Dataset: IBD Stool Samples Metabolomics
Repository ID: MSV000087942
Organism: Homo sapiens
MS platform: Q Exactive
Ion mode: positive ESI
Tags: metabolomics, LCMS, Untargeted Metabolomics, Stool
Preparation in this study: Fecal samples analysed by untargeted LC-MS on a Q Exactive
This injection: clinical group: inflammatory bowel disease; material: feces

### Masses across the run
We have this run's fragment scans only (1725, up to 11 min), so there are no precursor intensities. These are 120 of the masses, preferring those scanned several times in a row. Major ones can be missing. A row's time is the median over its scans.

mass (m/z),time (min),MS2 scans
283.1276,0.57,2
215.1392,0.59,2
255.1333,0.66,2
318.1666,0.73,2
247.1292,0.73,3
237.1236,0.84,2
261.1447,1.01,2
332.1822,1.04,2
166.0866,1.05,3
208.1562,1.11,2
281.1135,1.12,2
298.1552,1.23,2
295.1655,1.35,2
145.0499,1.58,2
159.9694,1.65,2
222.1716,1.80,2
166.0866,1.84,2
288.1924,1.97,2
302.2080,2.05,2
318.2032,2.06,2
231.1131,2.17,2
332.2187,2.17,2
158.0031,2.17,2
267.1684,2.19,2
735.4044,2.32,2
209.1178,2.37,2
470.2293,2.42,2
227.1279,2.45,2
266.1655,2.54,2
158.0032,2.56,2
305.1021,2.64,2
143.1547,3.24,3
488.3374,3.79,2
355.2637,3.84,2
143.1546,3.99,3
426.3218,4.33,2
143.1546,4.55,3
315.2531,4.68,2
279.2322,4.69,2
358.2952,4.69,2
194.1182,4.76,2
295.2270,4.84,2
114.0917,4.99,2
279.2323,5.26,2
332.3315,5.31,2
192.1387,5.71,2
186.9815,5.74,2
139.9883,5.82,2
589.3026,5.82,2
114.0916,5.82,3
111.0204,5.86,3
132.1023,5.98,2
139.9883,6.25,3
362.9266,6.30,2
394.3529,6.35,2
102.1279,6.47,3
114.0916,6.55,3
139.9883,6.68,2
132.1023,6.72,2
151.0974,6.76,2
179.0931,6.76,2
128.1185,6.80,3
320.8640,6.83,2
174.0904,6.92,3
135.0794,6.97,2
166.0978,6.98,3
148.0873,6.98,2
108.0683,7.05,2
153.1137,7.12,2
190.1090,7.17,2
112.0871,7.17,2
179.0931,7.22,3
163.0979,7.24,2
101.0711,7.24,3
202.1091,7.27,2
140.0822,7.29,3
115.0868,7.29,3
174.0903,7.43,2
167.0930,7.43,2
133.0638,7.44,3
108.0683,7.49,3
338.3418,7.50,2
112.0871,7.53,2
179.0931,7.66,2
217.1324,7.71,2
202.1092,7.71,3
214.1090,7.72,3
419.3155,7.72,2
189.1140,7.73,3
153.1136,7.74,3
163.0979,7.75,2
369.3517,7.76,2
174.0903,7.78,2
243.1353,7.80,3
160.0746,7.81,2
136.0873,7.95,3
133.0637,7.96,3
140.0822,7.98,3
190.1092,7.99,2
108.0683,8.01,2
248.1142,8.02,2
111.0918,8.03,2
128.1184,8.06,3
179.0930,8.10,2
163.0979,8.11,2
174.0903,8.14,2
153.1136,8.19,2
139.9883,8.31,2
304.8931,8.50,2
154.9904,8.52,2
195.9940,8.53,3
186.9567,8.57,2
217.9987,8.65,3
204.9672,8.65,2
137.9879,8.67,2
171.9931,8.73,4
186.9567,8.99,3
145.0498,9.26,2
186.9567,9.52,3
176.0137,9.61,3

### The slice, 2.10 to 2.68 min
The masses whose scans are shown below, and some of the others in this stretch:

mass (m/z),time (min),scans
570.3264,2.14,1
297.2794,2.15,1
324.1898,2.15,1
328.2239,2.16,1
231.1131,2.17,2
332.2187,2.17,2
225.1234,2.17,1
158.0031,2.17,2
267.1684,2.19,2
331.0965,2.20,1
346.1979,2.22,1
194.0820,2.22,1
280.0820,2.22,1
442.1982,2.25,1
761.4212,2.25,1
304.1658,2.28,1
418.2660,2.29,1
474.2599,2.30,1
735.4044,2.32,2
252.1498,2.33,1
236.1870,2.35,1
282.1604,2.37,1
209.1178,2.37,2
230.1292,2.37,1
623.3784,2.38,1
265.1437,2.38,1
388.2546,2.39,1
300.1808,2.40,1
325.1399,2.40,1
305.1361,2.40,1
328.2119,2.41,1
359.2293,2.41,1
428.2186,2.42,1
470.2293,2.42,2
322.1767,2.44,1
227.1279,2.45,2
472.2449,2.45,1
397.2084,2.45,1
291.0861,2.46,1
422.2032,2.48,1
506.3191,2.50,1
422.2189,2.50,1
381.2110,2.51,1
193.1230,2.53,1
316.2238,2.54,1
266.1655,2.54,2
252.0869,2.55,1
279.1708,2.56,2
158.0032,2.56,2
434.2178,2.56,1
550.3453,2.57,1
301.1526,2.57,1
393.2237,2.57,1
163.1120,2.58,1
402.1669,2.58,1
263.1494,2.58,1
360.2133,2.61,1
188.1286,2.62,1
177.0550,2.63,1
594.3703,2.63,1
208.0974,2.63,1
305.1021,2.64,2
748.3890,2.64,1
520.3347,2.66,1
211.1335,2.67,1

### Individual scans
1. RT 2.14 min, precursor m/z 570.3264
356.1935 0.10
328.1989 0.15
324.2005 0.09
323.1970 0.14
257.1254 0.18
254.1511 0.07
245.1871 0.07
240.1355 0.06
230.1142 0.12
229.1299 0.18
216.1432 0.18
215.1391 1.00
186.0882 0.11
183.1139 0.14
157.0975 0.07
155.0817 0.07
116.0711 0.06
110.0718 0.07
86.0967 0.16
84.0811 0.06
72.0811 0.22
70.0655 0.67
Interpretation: Ion C25H44N7O8+, likely [M+H]+ of C25H43N7O8; structure open. (p = 0.89). Likely class: Polypeptides.
Fragment ions: 356.1935 C15H26N5O5+; 328.1989 C14H26N5O4+; 324.2005 C10H26N7O5+; 323.1970 C17H27N2O4+; 257.1254 C10H17N4O4+; 254.1511 C12H20N3O3+; 245.1871 C12H25N2O3+; 240.1355 C11H18N3O3+; 230.1142 C9H16N3O4+; 229.1299 C9H17N4O3+; 215.1391 C10H19N2O3+; 186.0882 C7H12N3O3+; 183.1139 C9H15N2O2+; 157.0975 C7H13N2O2+; 155.0817 C7H11N2O2+; 116.0711 C5H10NO2+; 110.0718 C5H8N3+; 86.0967 C5H12N+; 84.0811 C5H10N+; 72.0811 C4H10N+; 70.0655 C4H8N+
Candidates for C25H43N7O8 [M+H]+, with the chance of each: CC(N)C(=O)NCC(=O)NCC(=O)NC(C)C(=O)NC(C(=O)N1CCCC1C(=O)NC(C(=O)O)C(C)C)C(C)C (in silico), p=0.07; CC(NC(=O)CN)C(=O)NCC(=O)NC(C)C(=O)NC(C(=O)N1CCCC1C(=O)NC(C(=O)O)C(C)C)C(C)C (in silico), p=0.03; other, p=0.90

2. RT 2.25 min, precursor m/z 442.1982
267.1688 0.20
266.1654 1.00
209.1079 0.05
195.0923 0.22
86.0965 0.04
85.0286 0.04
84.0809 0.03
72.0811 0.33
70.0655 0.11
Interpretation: Ion C23H28N3O6+, likely [M+H]+ of C23H27N3O6; structure open. (p = 0.92). Likely class: Carboxylic acids and derivatives. This scan alone may not settle the call.
Fragment ions: 266.1654 C17H20N3+; 209.1079 C14H13N2+; 195.0923 C13H11N2+; 72.0811 C4H10N+; 70.0655 C4H8N+
Candidates for C23H27N3O6 [M+H]+, with the chance of each: CC(C)C1NC(=O)C(N)Cc2ccc(O)c(c2)Oc2ccc(cc2)CC(C(=O)O)NC1=O (in silico), p=0.15; other, p=0.85

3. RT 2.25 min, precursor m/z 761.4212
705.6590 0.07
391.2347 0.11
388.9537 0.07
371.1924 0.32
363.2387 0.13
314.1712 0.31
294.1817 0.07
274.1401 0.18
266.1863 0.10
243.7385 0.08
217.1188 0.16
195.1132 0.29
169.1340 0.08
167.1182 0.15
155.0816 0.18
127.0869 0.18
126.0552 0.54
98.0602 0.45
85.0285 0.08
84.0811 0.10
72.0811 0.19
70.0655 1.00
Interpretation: Small ions: 169.1340 C9H17N2O+, 167.1182 C9H15N2O+, 155.0816 C7H11N2O2+, 127.0869 C6H11N2O+, 126.0552 C6H8NO2+, 98.0602 C5H8NO+, 85.0285 C4H5O2+, 84.0811 C5H10N+, 72.0811 C4H10N+, 70.0655 C4H8N+. Possible markers: 70.0655 (proline immonium).

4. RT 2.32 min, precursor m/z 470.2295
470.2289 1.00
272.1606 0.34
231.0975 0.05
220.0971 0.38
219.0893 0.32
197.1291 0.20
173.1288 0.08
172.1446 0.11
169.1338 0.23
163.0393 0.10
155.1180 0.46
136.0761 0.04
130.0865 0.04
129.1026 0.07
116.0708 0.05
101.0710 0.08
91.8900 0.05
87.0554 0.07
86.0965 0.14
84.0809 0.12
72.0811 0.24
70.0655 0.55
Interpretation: Small ions: 173.1288 C8H17N2O2+, 172.1446 C8H18N3O+, 169.1338 C9H17N2O+, 155.1180 C8H15N2O+, 136.0761 C8H10NO+, 130.0865 C6H12NO2+, 129.1026 C6H13N2O+, 116.0708 C5H10NO2+, 101.0710 C4H9N2O+, 87.0554 C3H7N2O+, 86.0965 C5H12N+, 84.0809 C5H10N+, 72.0811 C4H10N+, 70.0655 C4H8N+. Possible markers: 86.0965 (leucine or isoleucine immonium), 84.0809 (lysine or pipecolate immonium), 70.0655 (proline immonium). Formula candidates: C25H32N3O6+, score 0.16.

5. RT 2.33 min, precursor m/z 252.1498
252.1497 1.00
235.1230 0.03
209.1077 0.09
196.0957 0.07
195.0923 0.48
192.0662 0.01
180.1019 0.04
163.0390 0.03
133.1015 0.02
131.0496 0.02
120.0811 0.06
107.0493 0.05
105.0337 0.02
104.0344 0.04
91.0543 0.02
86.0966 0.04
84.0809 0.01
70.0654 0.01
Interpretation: Tentatively N-demethylmirtazapine, c1ccc2c(c1)Cc1cccnc1N1CCNCC21 (C16H17N3, [M+H]+). (p = 0.62).
Fragment ions: 252.1497 C16H18N3+ (precursor); 235.1230 C16H15N2+ loss of NH3; 209.1077 C14H13N2+ loss of C2H5N; 195.0923 C13H11N2+ loss of C3H7N; 120.0811 C8H10N+; 86.0966 C5H12N+
Candidates for C16H17N3 [M+H]+, with the chance of each: N-demethylmirtazapine, c1ccc2c(c1)Cc1cccnc1N1CCNCC21, p=0.62; Cc1cc2c3ccccc3nc-2c2n1C(C)NCC2, p=0.09; other, p=0.29

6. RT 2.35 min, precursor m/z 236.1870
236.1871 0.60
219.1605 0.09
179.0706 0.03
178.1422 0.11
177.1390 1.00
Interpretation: The ion is C12H22N5+. (p = 0.99).
Fragment ions: 236.1871 C12H22N5+ (precursor); 219.1605 C12H19N4+ loss of NH3; 177.1390 C11H17N2+ loss of CH5N3

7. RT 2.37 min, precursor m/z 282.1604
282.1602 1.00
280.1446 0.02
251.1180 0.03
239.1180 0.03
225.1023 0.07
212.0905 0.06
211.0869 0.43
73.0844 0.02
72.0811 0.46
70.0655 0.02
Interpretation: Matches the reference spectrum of 8-Hydroxy Mirtazapine. Formula C17H19N3O, ion [M+H]+, structure CN1CCN2c3ncc(O)cc3Cc3ccccc3C2C1.
Fragment ions: 282.1602 C17H20N3O+ (precursor); 251.1180 C16H15N2O+ loss of CH5N; 239.1180 C15H15N2O+ loss of C2H5N; 225.1023 C14H13N2O+ loss of C3H7N; 211.0869 C13H11N2O+ loss of C4H9N; 72.0811 C4H10N+

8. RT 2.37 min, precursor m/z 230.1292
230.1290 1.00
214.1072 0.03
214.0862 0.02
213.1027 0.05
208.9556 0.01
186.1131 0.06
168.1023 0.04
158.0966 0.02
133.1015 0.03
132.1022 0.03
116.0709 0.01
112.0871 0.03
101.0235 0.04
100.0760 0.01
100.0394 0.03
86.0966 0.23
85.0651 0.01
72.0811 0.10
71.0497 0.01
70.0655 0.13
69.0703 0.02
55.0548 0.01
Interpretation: Ion C13H16N3O+, likely [M+H]+ of C13H15N3O; structure open. (p = 0.72).
Fragment ions: 230.1290 C13H16N3O+ (precursor); 213.1027 C13H13N2O+ loss of NH3; 158.0966 C11H12N+ loss of C2H4N2O; 133.1015 C10H13+ loss of C3H3N3O; 112.0871 C5H10N3+; 100.0760 C5H10NO+; 86.0966 C5H12N+; 85.0651 C5H9O+; 72.0811 C4H10N+; 71.0497 C4H7O+; 70.0655 C4H8N+; 69.0703 C5H9+; 55.0548 C4H7+

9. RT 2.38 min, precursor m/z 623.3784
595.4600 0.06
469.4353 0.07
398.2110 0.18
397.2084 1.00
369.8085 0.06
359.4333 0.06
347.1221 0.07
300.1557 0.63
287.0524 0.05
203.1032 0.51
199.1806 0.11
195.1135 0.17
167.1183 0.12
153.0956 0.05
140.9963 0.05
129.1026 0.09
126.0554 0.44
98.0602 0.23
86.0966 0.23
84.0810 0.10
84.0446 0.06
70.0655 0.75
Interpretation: Ion C30H51N6O8+, likely [M+H]+ of C30H50N6O8; structure open. (p = 0.94). Likely class: Polypeptides.
Fragment ions: 397.2084 C18H29N4O6+; 300.1557 C13H22N3O5+; 203.1032 C8H15N2O4+; 199.1806 C11H23N2O+; 195.1135 C10H15N2O2+; 167.1183 C9H15N2O+; 129.1026 C6H13N2O+; 126.0554 C6H8NO2+; 98.0602 C5H8NO+; 86.0966 C5H12N+; 84.0810 C5H10N+; 84.0446 C4H6NO+; 70.0655 C4H8N+

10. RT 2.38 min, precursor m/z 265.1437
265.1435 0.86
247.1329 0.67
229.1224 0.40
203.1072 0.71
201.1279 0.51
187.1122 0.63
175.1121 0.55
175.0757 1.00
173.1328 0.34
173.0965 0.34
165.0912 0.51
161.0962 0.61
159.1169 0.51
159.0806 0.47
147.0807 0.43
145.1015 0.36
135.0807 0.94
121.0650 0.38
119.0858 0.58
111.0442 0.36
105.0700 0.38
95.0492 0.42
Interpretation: The ion is C15H21O4+. (p = 1.00).
Fragment ions: 265.1435 C15H21O4+ (precursor); 247.1329 C15H19O3+ loss of H2O; 229.1224 C15H17O2+ loss of 2 H2O; 203.1072 C13H15O2+ loss of C2H6O2; 201.1279 C14H17O+ loss of CH2O2 + H2O; 187.1122 C13H15O+ loss of C2H6O3; 175.1121 C12H15O+ loss of C3H6O3; 175.0757 C11H11O2+ loss of C4H10O2; 173.1328 C13H17+ loss of C2H4O4; 173.0965 C12H13O+ loss of C3H8O3; 165.0912 C10H13O2+; 161.0962 C11H13O+; 159.1169 C12H15+; 159.0806 C11H11O+; 147.0807 C10H11O+; 145.1015 C11H13+; 135.0807 C9H11O+; 121.0650 C8H9O+; 119.0858 C9H11+; 111.0442 C6H7O2+; 105.0700 C8H9+; 95.0492 C6H7O+

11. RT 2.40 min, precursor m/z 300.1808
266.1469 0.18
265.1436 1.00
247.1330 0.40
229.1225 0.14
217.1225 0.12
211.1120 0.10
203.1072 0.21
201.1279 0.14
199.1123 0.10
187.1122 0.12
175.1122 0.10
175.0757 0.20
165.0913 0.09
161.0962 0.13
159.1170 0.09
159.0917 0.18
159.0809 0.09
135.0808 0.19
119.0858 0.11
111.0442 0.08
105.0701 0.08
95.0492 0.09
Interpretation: Ion C15H26NO5+, likely [M+NH4]+ of C15H22O5; structure open. (p = 0.98).
Fragment ions: 265.1436 C15H21O4+ loss of H2O + NH3; 247.1330 C15H19O3+ loss of 2 H2O + NH3; 229.1225 C15H17O2+; 217.1225 C14H17O2+; 211.1120 C15H15O+; 203.1072 C13H15O2+; 201.1279 C14H17O+; 199.1123 C14H15O+; 187.1122 C13H15O+; 175.1122 C12H15O+; 165.0913 C10H13O2+; 161.0962 C11H13O+; 159.1170 C12H15+; 159.0809 C11H11O+; 135.0808 C9H11O+; 119.0858 C9H11+; 111.0442 C6H7O2+; 105.0701 C8H9+; 95.0492 C6H7O+

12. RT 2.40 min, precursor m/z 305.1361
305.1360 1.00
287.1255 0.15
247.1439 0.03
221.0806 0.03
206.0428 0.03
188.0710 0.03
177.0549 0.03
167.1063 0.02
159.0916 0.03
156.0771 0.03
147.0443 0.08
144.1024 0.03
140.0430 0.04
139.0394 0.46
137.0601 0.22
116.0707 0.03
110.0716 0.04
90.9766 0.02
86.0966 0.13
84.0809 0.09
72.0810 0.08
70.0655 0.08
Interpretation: Appears at about the same time as scan 11, and together they fit one molecule, C15H22O5, as [M+NH4]+ there and [M+Na]+ here. Going by this scan only: C13H17N6O3+ fits the precursor's mass; [M+H]+ of C13H16N6O3. Structure not assigned.
Fragment ions: 305.1360 C13H17N6O3+ (precursor); 287.1255 C13H15N6O2+ loss of H2O; 159.0916 C10H11N2+; 156.0771 C6H10N3O2+; 147.0443 C9H7O2+; 144.1024 C7H14NO2+; 139.0394 C7H7O3+; 137.0601 C8H9O2+; 116.0707 C5H10NO2+; 110.0716 C5H8N3+; 86.0966 C5H12N+; 84.0809 C5H10N+; 72.0810 C4H10N+; 70.0655 C4H8N+

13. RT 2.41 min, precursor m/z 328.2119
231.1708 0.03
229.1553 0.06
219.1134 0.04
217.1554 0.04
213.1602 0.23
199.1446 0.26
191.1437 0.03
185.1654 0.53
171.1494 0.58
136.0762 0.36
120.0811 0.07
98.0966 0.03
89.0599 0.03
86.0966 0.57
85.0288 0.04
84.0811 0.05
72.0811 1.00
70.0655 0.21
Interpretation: Small ions: 171.1494 C9H19N2O+, 136.0762 C8H10NO+, 120.0811 C8H10N+, 86.0966 C5H12N+, 72.0811 C4H10N+, 70.0655 C4H8N+. Possible markers: 136.0762 (tyrosine immonium), 86.0966 (leucine or isoleucine immonium), 70.0655 (proline immonium).

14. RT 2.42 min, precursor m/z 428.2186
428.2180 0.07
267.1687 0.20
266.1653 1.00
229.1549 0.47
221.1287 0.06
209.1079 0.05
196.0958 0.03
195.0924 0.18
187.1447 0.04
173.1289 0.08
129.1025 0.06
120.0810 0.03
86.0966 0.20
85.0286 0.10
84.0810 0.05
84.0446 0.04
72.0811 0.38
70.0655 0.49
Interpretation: Ion C23H30N3O5+, likely [M+H]+ of C23H29N3O5; structure open. (p = 0.77).
Fragment ions: 428.2180 C23H30N3O5+ (precursor); 266.1653 C17H20N3+; 229.1549 C11H21N2O3+; 221.1287 C12H17N2O2+; 209.1079 C14H13N2+; 195.0924 C13H11N2+; 187.1447 C9H19N2O2+; 173.1289 C8H17N2O2+; 129.1025 C6H13N2O+; 86.0966 C5H12N+; 85.0286 C4H5O2+; 84.0810 C5H10N+; 72.0811 C4H10N+; 70.0655 C4H8N+

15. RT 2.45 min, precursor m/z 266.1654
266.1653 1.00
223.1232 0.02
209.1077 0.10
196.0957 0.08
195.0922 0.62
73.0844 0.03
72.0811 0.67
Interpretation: [M+H]+ of Mirtazapine (C17H19N3); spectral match. CN1CCN2c3ncccc3Cc3ccccc3C2C1. Compound class: Piperazinoazepines.
Fragment ions: 266.1653 C17H20N3+ (precursor); 223.1232 C15H15N2+ loss of C2H5N; 209.1077 C14H13N2+ loss of C3H7N; 195.0922 C13H11N2+ loss of C4H9N; 72.0811 C4H10N+

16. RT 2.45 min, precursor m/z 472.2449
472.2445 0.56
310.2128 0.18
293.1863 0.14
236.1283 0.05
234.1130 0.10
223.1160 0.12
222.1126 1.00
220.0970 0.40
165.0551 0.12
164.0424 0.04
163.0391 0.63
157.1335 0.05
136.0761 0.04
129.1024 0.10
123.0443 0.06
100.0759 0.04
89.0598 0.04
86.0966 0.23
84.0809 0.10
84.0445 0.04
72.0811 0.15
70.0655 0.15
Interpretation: Tentatively O=C(C=Cc1ccc(O)c(O)c1)NCCCCNCCCNC(=O)CCc1ccc(O)c(O)c1 (C25H33N3O6, [M+H]+). (p = 0.54).
Fragment ions: 472.2445 C25H34N3O6+ (precursor); 310.2128 C16H28N3O3+; 293.1863 C16H25N2O3+; 236.1283 C13H18NO3+; 234.1130 C13H16NO3+; 222.1126 C12H16NO3+; 220.0970 C12H14NO3+; 165.0551 C9H9O3+; 163.0391 C9H7O3+; 157.1335 C8H17N2O+; 129.1024 C6H13N2O+; 123.0443 C7H7O2+; 100.0759 C5H10NO+; 86.0966 C5H12N+; 84.0809 C5H10N+; 84.0445 C4H6NO+; 72.0811 C4H10N+; 70.0655 C4H8N+
Candidates for C25H33N3O6 [M+H]+, with the chance of each: O=C(C=Cc1ccc(O)c(O)c1)NCCCCNCCCNC(=O)CCc1ccc(O)c(O)c1, p=0.54; other, p=0.46

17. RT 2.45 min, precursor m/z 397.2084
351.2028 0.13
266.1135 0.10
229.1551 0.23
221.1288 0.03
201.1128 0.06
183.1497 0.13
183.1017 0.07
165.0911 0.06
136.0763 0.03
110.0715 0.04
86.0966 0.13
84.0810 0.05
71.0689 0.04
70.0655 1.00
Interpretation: Ion C18H29N4O6+, likely [M+H]+ of C18H28N4O6; structure open. (p = 0.88). Likely class: Polypeptides.
Fragment ions: 351.2028 C17H27N4O4+ loss of CH2O2; 266.1135 C12H16N3O4+; 229.1551 C11H21N2O3+; 201.1128 C10H17O4+; 183.1497 C10H19N2O+; 183.1017 C10H15O3+; 165.0911 C10H13O2+; 86.0966 C5H12N+; 84.0810 C5H10N+; 70.0655 C4H8N+
Candidates for C18H28N4O6 [M+H]+, with the chance of each: CCC(C)C(NC(=O)C1CCCN1C(=O)CNC(=O)C1CCC(=O)N1)C(=O)O (in silico), p=0.11; CC(C)CC(NC(=O)C1CCCN1C(=O)CNC(=O)C1CCC(=O)N1)C(=O)O (in silico), p=0.03; other, p=0.86

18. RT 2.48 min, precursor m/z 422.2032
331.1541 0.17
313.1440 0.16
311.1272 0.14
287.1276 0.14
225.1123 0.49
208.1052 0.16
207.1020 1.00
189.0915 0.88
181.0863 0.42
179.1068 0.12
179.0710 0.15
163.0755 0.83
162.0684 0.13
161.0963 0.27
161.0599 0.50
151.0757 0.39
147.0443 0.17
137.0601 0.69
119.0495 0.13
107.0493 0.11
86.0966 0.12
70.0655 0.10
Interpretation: Formula candidates: C18H32NO10+, score 0.53. Assuming C18H32NO10+: fragment formulas: 287.1276 C17H19O4+, 225.1123 C12H17O4+, 207.1020 C12H15O3+, 189.0915 C12H13O2+, 181.0863 C10H13O3+, 179.1068 C11H15O2+, 179.0710 C10H11O3+, 163.0755 C10H11O2+, 161.0963 C11H13O+, 161.0599 C10H9O2+, 151.0757 C9H11O2+, 147.0443 C9H7O2+, 137.0601 C8H9O2+, 119.0495 C8H7O+, 107.0493 C7H7O+.

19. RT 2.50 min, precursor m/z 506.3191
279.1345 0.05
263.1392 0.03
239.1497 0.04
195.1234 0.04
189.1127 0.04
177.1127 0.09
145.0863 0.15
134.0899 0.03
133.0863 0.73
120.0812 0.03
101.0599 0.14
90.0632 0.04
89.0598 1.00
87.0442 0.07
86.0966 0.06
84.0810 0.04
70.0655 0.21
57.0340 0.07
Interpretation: The ion is C21H48NO12+. (p = 1.00).
Fragment ions: 195.1234 C8H19O5+; 189.1127 C9H17O4+; 177.1127 C8H17O4+; 145.0863 C7H13O3+; 133.0863 C6H13O3+; 101.0599 C5H9O2+; 89.0598 C4H9O2+; 87.0442 C4H7O2+; 57.0340 C3H5O+

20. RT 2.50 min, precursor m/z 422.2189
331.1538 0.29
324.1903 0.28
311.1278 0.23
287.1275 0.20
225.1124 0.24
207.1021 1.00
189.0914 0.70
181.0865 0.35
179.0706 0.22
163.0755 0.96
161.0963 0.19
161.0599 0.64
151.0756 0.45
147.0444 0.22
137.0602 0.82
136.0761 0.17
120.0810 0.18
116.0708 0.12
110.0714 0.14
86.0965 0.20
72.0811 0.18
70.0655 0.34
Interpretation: The ion is C22H32NO7+. (p = 0.99).
Fragment ions: 331.1538 C19H23O5+ loss of C3H9NO2; 311.1278 C19H19O4+; 287.1275 C17H19O4+; 225.1124 C12H17O4+; 207.1021 C12H15O3+; 189.0914 C12H13O2+; 181.0865 C10H13O3+; 179.0706 C10H11O3+; 163.0755 C10H11O2+; 161.0963 C11H13O+; 161.0599 C10H9O2+; 151.0756 C9H11O2+; 147.0444 C9H7O2+; 137.0602 C8H9O2+

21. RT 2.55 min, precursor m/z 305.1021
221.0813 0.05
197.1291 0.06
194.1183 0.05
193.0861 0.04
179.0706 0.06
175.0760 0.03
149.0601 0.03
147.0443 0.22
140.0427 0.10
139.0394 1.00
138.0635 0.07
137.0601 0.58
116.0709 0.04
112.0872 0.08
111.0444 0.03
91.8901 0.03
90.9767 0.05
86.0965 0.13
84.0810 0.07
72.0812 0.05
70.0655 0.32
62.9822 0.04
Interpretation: Small ions: 139.0394 C7H7O3+, 137.0601 C8H9O2+, 112.0872 C5H10N3+, 86.0965 C5H12N+, 84.0810 C5H10N+, 70.0655 C4H8N+. Possible markers: 70.0655 (proline immonium).

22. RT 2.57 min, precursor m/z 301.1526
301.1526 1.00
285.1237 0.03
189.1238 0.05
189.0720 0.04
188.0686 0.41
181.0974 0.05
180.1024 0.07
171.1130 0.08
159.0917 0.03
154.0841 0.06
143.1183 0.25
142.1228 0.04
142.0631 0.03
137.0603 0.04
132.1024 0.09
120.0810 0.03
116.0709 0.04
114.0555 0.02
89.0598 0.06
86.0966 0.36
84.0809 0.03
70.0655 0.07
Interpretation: Ion C15H22N2NaO3+, likely [M+Na]+ of C15H22N2O3; structure open. (p = 0.97). Likely class: Carboxylic acids and derivatives.
Fragment ions: 301.1526 C15H22N2NaO3+ (precursor); 189.1238 C8H17N2O3+; 188.0686 C9H11NNaO2+; 181.0974 C9H13N2O2+; 180.1024 C10H14NO2+; 171.1130 C8H15N2O2+; 159.0917 C10H11N2+; 154.0841 C6H13NNaO2+; 143.1183 C7H15N2O+; 142.1228 C8H16NO+; 142.0631 C8H9NNa+; 137.0603 C8H9O2+; 132.1024 C6H14NO2+; 120.0810 C8H10N+; 116.0709 C5H10NO2+; 114.0555 C5H8NO2+; 86.0966 C5H12N+; 84.0809 C5H10N+; 70.0655 C4H8N+

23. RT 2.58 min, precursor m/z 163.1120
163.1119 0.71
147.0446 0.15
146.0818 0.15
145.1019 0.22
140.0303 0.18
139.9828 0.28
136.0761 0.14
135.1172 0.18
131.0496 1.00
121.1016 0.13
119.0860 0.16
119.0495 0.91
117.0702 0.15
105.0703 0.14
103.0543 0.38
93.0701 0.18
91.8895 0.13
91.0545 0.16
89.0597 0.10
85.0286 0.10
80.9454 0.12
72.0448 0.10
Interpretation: Tentative composition C11H15O+. May be an in-source fragment. (p = 0.84).
Fragment ions: 163.1119 C11H15O+ (precursor); 145.1019 C11H13+ loss of H2O; 135.1172 C10H15+ loss of CO; 121.1016 C9H13+ loss of C2H2O; 119.0860 C9H11+ loss of C2H4O; 119.0495 C8H7O+ loss of C3H8; 117.0702 C9H9+ loss of C2H6O; 105.0703 C8H9+ loss of C3H6O; 103.0543 C8H7+ loss of C3H8O; 93.0701 C7H9+ loss of C4H6O; 91.0545 C7H7+ loss of C4H8O

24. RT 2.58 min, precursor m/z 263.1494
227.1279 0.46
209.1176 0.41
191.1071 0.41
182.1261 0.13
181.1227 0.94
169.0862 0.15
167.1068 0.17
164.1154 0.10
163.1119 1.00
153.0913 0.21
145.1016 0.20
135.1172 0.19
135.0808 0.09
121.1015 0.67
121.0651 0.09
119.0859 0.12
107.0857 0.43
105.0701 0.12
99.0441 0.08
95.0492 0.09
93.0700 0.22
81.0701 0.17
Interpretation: Ion C12H23O6+, likely [M+H]+ of C12H22O6; structure open. (p = 0.99).
Fragment ions: 227.1279 C12H19O4+ loss of 2 H2O; 209.1176 C12H17O3+ loss of 3 H2O; 191.1071 C12H15O2+; 181.1227 C11H17O2+; 169.0862 C9H13O3+; 167.1068 C10H15O2+; 163.1119 C11H15O+; 153.0913 C9H13O2+; 145.1016 C11H13+; 135.1172 C10H15+; 135.0808 C9H11O+; 121.1015 C9H13+; 121.0651 C8H9O+; 119.0859 C9H11+; 107.0857 C8H11+; 105.0701 C8H9+; 99.0441 C5H7O2+; 95.0492 C6H7O+; 93.0700 C7H9+; 81.0701 C6H9+

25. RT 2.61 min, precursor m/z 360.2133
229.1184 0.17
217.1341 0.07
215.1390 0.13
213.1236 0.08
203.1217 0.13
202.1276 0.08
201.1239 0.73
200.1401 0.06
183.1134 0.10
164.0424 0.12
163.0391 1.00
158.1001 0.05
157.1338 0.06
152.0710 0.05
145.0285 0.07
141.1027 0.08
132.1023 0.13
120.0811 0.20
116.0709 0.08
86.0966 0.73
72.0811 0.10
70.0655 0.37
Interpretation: Ion C16H30N3O6+, likely [M+H]+ of C16H29N3O6; structure open. (p = 0.91).
Fragment ions: 229.1184 C10H17N2O4+; 217.1341 C13H17N2O+; 215.1390 C10H19N2O3+; 213.1236 C10H17N2O3+; 201.1239 C9H17N2O3+; 200.1401 C9H18N3O2+; 183.1134 C9H15N2O2+; 163.0391 C9H7O3+; 157.1338 C8H17N2O+; 152.0710 C8H10NO2+; 145.0285 C9H5O2+; 141.1027 C7H13N2O+; 132.1023 C6H14NO2+; 120.0811 C8H10N+; 116.0709 C5H10NO2+; 86.0966 C5H12N+; 72.0811 C4H10N+; 70.0655 C4H8N+

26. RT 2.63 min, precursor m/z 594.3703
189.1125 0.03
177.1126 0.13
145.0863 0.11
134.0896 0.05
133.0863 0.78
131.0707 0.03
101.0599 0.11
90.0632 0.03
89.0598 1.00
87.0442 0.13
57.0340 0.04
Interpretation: Ion C25H56NO14+, likely [M+NH4]+ of C25H52O14; structure open. (p = 0.97). Likely class: Glycerolipids.
Fragment ions: 177.1126 C8H17O4+; 145.0863 C7H13O3+; 133.0863 C6H13O3+; 101.0599 C5H9O2+; 89.0598 C4H9O2+; 87.0442 C4H7O2+
Candidates for C25H52O14 [M+NH4]+, with the chance of each: OCCOCCOCCOCCOCCOCCOCC(O)COCCOCCOCCOCCOCCO (in silico), p=0.07; OCCOCCOCCOCCOCCOCCOCCOCCOCCOCCOCCOCC(O)CO (in silico), p=0.05; COC(O)COCCOCCOCCOCCOCCOCCOCCOCCOCCOCCOCCO, p=0.04; OCCOCCOCCOCCOCCOCCOCCOCC(O)COCCOCCOCCOCCO (in silico), p=0.03; other, p=0.81

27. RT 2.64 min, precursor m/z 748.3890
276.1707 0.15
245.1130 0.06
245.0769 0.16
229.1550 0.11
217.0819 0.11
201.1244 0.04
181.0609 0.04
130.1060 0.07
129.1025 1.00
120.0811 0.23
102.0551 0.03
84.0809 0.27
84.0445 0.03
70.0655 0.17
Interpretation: The ion is C35H54N7O11+. (p = 0.99). Likely class: Polypeptides.
Fragment ions: 276.1707 C15H22N3O2+; 245.1130 C10H17N2O5+; 245.0769 C9H13N2O6+; 229.1550 C11H21N2O3+; 217.0819 C8H13N2O5+; 201.1244 C9H17N2O3+; 129.1025 C6H13N2O+; 120.0811 C8H10N+; 84.0809 C5H10N+; 70.0655 C4H8N+

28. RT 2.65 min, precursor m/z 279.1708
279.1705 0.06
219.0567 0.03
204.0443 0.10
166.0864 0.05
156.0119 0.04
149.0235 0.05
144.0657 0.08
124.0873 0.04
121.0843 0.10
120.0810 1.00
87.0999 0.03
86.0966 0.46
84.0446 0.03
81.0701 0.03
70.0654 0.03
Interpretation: Comes out with scan 22, and together they fit one molecule, C15H22N2O3, as [M+Na]+ there and [M+H]+ here. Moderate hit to H-Leu-Phe-OH, c1ccccc1CC(NC(=O)C(N)CC(C)C)C(=O)O; C15H22N2O3 as [M+H]+. The formula is firmer than the structure. The isomer H-Phe-Leu-OH (CC(C)CC(NC(=O)C(N)Cc1ccccc1)C(=O)O) fits about as well. Belongs to Carboxylic acids and derivatives.
Fragment ions: 279.1705 C15H23N2O3+ (precursor); 166.0864 C9H12NO2+; 149.0235 C8H5O3+; 120.0810 C8H10N+; 86.0966 C5H12N+; 84.0446 C4H6NO+; 81.0701 C6H9+; 70.0654 C4H8N+

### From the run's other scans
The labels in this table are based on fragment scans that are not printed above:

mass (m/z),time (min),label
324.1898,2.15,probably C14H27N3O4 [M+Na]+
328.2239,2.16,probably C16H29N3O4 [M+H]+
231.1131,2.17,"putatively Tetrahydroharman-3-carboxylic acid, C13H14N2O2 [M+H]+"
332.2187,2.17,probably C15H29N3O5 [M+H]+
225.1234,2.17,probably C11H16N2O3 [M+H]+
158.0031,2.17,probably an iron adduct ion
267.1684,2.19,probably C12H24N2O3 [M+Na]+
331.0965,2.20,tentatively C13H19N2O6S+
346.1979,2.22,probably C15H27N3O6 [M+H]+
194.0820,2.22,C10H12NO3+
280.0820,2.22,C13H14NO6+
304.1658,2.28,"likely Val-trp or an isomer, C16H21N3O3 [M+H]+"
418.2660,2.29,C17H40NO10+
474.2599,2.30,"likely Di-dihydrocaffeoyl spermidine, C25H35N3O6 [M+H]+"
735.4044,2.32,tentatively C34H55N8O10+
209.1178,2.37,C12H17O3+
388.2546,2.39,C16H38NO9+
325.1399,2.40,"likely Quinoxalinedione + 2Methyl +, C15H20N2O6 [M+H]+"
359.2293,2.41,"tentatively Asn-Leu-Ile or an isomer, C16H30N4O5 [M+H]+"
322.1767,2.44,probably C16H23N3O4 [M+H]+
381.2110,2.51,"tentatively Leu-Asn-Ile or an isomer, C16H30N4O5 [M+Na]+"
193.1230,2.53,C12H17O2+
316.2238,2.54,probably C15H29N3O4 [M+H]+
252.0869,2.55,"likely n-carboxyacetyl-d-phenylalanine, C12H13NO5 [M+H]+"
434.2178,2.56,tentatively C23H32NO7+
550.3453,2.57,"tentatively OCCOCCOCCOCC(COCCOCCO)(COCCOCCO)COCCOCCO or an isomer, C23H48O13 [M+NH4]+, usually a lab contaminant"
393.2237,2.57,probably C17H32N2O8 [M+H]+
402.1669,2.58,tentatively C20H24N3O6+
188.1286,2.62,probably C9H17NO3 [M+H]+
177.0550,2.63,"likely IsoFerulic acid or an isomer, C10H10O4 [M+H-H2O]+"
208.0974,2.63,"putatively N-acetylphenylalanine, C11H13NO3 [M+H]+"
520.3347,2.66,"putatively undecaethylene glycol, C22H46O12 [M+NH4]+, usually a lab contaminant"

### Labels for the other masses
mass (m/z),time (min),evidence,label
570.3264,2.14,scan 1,probably C25H43N7O8 [M+H]+
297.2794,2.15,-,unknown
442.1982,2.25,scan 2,probably C23H27N3O6 [M+H]+
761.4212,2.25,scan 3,unknown
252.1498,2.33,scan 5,"tentatively N-demethylmirtazapine, C16H17N3 [M+H]+"
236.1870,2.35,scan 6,C12H22N5+
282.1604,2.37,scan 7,"putatively 8-Hydroxy Mirtazapine, C17H19N3O [M+H]+"
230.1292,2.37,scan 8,probably C13H15N3O [M+H]+
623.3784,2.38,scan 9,probably C30H50N6O8 [M+H]+
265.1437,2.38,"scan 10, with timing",probably [M+H-H2O]+ of the molecule that gives 300.1808 (C15H22O5)
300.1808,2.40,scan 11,probably C15H22O5 [M+NH4]+
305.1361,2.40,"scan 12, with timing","probably C13H16N6O3 [M+H]+, though it may just be [M+Na]+ of the molecule that gives 300.1808 (C15H22O5)"
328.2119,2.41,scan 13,unknown
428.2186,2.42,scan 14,probably C23H29N3O5 [M+H]+
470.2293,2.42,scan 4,unknown
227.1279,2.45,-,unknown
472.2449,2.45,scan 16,"tentatively O=C(C=Cc1ccc(O)c(O)c1)NCCCCNCCCNC(=O)CCc1ccc(O)c(O)c1, C25H33N3O6 [M+H]+"
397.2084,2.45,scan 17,probably C18H28N4O6 [M+H]+
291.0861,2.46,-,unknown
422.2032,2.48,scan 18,unknown
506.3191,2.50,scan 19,"C21H48NO12+, in a PEG-type series, so probably a contaminant"
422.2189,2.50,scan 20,C22H32NO7+
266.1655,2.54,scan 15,"putatively Mirtazapine, C17H19N3 [M+H]+"
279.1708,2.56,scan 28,"tentatively H-Leu-Phe-OH or an isomer, C15H22N2O3 [M+H]+"
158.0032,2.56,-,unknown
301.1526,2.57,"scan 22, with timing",probably [M+Na]+ of the molecule that gives 279.1708 (tentatively H-Leu-Phe-OH or an isomer)
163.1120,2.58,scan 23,tentatively C11H15O+
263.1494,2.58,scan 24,probably C12H22O6 [M+H]+
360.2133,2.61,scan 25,probably C16H29N3O6 [M+H]+
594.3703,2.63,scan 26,"probably C25H52O14 [M+NH4]+, in a PEG-type series, so probably a contaminant"
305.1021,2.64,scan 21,unknown
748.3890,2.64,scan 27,C35H54N7O11+
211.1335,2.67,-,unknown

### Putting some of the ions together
- At 2.40 min, 2 masses probably come from one molecule, C15H22O5: 300.1808 [M+NH4]+ and 265.1437 [M+H-H2O]+.
- At 2.56 min, 2 masses probably come from one molecule, tentatively H-Leu-Phe-OH or an isomer (C15H22N2O3): 279.1708 [M+H]+ and 301.1526 [M+Na]+.